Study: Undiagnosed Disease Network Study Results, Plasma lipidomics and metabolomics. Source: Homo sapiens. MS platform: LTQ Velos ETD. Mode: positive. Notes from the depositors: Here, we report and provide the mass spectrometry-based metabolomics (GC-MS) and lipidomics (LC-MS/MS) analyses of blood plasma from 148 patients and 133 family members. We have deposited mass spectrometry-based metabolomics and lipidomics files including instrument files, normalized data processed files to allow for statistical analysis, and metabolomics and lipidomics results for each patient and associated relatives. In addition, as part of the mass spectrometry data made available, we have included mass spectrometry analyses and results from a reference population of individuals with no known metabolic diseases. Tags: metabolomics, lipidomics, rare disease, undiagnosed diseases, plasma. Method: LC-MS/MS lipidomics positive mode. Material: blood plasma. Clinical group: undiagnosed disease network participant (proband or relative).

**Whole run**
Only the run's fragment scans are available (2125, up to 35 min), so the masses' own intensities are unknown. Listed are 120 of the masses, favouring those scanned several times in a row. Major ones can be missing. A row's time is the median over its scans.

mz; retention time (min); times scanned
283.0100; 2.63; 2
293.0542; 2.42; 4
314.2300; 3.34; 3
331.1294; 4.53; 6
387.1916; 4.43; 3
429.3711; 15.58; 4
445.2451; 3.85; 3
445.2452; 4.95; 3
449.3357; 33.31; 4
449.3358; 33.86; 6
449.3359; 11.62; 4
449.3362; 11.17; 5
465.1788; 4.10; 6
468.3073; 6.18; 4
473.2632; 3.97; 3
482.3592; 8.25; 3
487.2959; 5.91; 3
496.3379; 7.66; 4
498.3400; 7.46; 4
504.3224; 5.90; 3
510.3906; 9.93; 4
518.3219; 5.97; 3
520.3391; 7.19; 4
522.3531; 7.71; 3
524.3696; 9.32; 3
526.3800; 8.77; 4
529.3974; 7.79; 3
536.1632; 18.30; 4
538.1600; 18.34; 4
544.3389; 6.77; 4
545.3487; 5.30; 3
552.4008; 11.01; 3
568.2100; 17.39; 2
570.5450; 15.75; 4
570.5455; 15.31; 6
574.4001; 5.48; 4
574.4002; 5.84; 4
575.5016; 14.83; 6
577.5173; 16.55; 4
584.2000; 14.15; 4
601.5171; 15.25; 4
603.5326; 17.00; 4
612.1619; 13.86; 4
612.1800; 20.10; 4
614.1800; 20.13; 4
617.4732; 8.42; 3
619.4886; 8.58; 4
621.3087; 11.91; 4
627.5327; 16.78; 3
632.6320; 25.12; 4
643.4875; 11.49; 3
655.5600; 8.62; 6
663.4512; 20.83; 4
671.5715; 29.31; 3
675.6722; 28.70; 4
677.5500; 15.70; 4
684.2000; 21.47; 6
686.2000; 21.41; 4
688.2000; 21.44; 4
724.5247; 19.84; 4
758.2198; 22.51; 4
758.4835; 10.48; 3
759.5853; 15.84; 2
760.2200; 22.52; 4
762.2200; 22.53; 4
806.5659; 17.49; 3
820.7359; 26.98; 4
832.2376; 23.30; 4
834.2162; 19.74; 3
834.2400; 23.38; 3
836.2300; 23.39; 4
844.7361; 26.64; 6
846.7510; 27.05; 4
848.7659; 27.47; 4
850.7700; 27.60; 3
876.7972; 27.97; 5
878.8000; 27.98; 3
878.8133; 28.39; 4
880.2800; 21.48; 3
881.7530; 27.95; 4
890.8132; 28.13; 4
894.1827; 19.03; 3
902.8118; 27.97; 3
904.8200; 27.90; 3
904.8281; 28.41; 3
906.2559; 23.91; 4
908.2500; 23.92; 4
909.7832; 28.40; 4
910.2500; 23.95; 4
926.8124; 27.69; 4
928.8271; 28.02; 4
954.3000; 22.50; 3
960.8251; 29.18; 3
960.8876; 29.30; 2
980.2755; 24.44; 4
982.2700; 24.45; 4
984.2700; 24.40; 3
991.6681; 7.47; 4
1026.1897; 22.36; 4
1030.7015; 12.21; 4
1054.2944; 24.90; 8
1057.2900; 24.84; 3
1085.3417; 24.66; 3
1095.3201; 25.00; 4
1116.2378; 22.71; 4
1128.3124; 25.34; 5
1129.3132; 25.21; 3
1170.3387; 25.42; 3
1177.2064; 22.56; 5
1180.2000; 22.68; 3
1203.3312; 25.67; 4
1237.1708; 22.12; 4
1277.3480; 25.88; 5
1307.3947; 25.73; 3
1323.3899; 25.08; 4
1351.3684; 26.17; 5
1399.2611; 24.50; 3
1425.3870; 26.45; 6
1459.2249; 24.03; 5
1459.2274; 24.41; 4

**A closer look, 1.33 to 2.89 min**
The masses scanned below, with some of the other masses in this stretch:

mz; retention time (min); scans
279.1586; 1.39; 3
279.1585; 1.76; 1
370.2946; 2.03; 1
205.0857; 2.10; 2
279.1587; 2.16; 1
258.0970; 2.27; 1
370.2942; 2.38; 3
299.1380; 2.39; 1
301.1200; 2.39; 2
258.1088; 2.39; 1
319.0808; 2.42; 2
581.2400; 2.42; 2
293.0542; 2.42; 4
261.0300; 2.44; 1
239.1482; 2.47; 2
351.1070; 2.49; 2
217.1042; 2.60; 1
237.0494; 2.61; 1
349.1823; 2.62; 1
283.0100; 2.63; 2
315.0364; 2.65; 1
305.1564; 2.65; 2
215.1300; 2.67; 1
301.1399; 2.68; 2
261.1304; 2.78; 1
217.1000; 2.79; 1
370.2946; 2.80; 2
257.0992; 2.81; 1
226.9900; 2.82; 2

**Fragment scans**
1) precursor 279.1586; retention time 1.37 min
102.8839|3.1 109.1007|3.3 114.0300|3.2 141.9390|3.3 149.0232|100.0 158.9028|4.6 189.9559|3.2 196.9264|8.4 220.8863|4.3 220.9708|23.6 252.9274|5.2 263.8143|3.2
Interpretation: Ion C16H23O4+, likely [M+H]+ of C16H22O4; structure open. Class: Benzene and substituted derivatives.
Peaks:
- 149.0232 C8H5O3+

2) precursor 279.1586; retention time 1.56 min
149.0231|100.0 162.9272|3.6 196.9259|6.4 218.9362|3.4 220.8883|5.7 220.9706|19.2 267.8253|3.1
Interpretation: Ion C16H23O4+, likely [M+H]+ of C16H22O4; structure open. Class: Benzene and substituted derivatives.
Peaks:
- 149.0231 C8H5O3+

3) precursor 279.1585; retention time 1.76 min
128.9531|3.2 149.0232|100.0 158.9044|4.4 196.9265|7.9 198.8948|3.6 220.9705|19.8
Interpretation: Ion C16H23O4+, likely [M+H]+ of C16H22O4; structure open. Class: Benzene and substituted derivatives.
Peaks:
- 149.0232 C8H5O3+

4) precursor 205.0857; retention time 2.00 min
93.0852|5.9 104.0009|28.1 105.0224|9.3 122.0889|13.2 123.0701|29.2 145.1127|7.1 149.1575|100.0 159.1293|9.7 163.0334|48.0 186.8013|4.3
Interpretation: Ion formula C12H13O3+; adduct and structure open. This scan alone may not settle the call. Some main peaks are unassigned, so the spectrum may be mixed.

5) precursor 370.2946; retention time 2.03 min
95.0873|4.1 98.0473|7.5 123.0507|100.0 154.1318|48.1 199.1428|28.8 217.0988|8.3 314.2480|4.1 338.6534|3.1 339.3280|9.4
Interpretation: Ion formula probably C21H40NO4+. This scan alone may not settle the call. Some main peaks are unassigned, so the spectrum may be mixed.

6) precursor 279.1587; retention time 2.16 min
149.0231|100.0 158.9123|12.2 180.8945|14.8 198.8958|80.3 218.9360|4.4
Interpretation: Ion C16H23O4+, likely [M+H]+ of C16H22O4; structure open.

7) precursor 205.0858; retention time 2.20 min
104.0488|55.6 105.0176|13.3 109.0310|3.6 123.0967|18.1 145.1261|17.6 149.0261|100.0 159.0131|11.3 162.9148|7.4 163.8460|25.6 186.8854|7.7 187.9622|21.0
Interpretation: Ion formula probably C12H13O3+. This scan alone may not settle the call. Some main peaks are unassigned, so the spectrum may be mixed.

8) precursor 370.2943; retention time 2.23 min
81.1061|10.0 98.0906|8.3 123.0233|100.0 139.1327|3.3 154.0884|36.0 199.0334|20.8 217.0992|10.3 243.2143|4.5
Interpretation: Ion formula probably C21H40NO4+.

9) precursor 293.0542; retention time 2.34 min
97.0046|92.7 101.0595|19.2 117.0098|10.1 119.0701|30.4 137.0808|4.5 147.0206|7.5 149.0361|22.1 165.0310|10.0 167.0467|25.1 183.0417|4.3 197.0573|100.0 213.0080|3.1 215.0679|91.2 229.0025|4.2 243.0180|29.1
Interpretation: Reads as inorganic or metal-containing ion. This scan alone may not settle the call.

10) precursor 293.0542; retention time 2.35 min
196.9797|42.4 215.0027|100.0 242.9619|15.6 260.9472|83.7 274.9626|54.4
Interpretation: Reads as inorganic or metal-containing ion.

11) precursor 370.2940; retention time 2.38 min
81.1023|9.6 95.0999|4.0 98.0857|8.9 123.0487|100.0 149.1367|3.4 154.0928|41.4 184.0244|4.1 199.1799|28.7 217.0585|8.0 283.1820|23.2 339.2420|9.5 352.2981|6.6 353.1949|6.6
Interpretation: Ion formula probably C21H40NO4+. This scan alone may not settle the call. Some main peaks are unassigned, so the spectrum may be mixed.

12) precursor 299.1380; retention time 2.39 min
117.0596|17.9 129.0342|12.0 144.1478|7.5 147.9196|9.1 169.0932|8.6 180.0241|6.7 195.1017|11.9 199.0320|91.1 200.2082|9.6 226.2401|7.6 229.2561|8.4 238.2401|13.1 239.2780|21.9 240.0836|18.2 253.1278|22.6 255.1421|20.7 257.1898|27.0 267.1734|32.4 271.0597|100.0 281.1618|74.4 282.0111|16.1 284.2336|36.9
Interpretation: Ion formula probably C17H19N2O3+. This scan alone may not settle the call. Some main peaks are unassigned, so the spectrum may be mixed.

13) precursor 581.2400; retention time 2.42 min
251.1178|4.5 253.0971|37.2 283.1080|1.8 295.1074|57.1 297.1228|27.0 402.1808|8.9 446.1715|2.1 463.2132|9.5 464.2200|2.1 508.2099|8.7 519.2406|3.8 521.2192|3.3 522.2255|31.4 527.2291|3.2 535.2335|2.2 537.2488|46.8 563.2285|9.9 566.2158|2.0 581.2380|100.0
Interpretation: Ion C33H33N4O6+, likely [M+H]+ of C33H32N4O6; structure open. Class: Tetrapyrroles and derivatives.
Peaks:
- 251.1178 C16H15N2O+
- 253.0971 C15H13N2O2+
- 295.1074 C17H15N2O3+
- 297.1228 C17H17N2O3+
- 402.1808 C24H24N3O3+
- 508.2099 C32H30NO5+ loss of CH3N3O
- 519.2406 C32H31N4O3+ loss of CH2O3
- 521.2192 C31H29N4O4+ loss of C2H4O2
- 527.2291 C30H31N4O5+ loss of C3H2O
- 537.2488 C32H33N4O4+ loss of CO2
- 563.2285 C33H31N4O5+ loss of H2O
- 581.2380 C33H33N4O6+ precursor

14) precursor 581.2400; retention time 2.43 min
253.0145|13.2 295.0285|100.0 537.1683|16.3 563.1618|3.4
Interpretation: Ion formula probably C33H33N4O6+. This scan alone may not settle the call.

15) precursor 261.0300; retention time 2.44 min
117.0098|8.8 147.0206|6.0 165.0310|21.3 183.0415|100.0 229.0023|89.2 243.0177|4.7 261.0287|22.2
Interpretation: Reads as metal adduct ion.

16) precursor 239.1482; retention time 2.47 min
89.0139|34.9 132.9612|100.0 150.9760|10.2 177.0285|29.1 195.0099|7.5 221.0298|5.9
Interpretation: Ion formula C10H23O6+; adduct and structure open. This scan alone may not settle the call. Some main peaks are unassigned, so the spectrum may be mixed.

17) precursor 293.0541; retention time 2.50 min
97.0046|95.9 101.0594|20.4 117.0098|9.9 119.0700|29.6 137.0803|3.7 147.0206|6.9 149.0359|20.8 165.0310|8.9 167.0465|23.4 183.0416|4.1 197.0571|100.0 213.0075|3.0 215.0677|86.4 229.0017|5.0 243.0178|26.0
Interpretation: Reads as inorganic or metal-containing ion. This scan alone may not settle the call.

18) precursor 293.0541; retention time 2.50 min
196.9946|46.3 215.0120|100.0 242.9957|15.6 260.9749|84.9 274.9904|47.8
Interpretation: Reads as inorganic or metal-containing ion. This scan alone may not settle the call.

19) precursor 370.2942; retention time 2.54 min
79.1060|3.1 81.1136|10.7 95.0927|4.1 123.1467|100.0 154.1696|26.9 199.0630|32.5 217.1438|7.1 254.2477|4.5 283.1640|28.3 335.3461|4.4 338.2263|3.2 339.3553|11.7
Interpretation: Ion formula probably C21H40NO4+. This scan alone may not settle the call. Some main peaks are unassigned, so the spectrum may be mixed.

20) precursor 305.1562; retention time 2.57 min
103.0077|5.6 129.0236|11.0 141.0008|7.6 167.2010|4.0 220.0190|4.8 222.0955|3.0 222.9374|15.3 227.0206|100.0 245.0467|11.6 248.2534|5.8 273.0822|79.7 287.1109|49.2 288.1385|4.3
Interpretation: Ion formula C12H26NaO7+; adduct and structure open. Another ion of the same compound would help confirm this. Some main peaks are unassigned, so the spectrum may be mixed.

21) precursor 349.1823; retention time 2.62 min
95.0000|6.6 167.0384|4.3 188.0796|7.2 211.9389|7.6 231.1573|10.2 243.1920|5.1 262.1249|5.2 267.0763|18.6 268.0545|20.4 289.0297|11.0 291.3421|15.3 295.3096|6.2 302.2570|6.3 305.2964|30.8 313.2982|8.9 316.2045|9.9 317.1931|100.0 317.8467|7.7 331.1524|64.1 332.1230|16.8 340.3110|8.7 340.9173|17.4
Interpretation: Ion formula probably C14H30NaO8+. Another ion of the same compound would help confirm this.

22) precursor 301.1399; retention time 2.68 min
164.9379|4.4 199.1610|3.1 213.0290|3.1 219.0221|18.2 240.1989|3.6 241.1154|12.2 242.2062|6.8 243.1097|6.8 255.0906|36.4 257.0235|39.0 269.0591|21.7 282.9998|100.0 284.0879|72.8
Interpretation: Ion formula probably C16H22NaO4+. This scan alone may not settle the call. Some main peaks are unassigned, so the spectrum may be mixed.

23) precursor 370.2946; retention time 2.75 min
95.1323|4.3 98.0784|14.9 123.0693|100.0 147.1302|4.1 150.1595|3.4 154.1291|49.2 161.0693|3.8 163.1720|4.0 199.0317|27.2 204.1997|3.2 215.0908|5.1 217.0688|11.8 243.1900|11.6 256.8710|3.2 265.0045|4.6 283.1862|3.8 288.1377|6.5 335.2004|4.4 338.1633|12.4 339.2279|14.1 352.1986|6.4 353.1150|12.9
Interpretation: Ion formula probably C21H40NO4+. This scan alone may not settle the call.

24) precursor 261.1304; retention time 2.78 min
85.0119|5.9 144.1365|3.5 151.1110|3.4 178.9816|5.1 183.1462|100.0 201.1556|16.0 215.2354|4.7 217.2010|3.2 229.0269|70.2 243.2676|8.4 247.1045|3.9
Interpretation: Ion formula C10H22NaO6+; adduct and structure open. Another ion of the same compound would help confirm this. Some main peaks are unassigned, so the spectrum may be mixed.

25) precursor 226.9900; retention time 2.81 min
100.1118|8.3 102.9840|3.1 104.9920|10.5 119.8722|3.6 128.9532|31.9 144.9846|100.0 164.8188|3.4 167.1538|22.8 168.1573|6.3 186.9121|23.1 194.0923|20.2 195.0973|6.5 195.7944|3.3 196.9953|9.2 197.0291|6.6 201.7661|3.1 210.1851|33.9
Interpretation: Reads as inorganic or metal-containing ion. This scan alone may not settle the call.

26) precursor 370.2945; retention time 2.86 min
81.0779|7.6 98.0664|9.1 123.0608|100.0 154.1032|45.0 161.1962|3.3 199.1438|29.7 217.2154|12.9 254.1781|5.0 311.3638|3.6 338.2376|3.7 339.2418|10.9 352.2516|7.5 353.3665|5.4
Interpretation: Ion formula probably C21H40NO4+. This scan alone may not settle the call. Some main peaks are unassigned, so the spectrum may be mixed.

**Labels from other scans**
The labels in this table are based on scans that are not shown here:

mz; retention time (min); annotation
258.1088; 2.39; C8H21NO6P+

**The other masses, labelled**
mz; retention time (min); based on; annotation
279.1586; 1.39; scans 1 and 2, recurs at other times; probably C16H22O4 [M+H]+ (perhaps background, or a peak's tail)
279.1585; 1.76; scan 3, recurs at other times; probably C16H22O4 [M+H]+ (perhaps background, or a peak's tail)
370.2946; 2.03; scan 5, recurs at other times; tentatively C21H40NO4+ (the spectrum may be mixed) (perhaps background, or a peak's tail)
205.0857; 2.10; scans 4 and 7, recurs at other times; probably C12H13O3+ (the spectrum may be mixed) (perhaps background, or a peak's tail)
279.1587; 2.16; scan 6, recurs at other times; probably C16H22O4 [M+H]+ (perhaps background, or a peak's tail)
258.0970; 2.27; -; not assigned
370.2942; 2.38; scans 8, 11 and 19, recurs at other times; tentatively C21H40NO4+ (perhaps background, or a peak's tail)
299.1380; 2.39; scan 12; tentatively C17H19N2O3+ (the spectrum may be mixed)
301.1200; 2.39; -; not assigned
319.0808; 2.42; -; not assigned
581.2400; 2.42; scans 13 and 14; probably C33H32N4O6 [M+H]+
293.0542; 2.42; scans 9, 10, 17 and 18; probably an inorganic or metal-containing ion
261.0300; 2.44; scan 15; probably a metal adduct ion
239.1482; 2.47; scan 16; probably C10H23O6+ (the spectrum may be mixed)
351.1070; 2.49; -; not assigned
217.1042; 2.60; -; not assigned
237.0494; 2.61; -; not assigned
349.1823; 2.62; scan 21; tentatively C14H30NaO8+
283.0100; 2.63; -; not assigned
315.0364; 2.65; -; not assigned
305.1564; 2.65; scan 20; probably C12H26NaO7+ (the spectrum may be mixed)
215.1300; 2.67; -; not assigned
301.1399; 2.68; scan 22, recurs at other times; tentatively C16H22NaO4+ (the spectrum may be mixed) (perhaps background, or a peak's tail)
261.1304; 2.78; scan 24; probably C10H22NaO6+ (the spectrum may be mixed)
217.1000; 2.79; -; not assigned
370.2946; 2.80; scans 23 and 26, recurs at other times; tentatively C21H40NO4+ (perhaps background, or a peak's tail)
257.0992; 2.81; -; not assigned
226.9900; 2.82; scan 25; probably an inorganic or metal-containing ion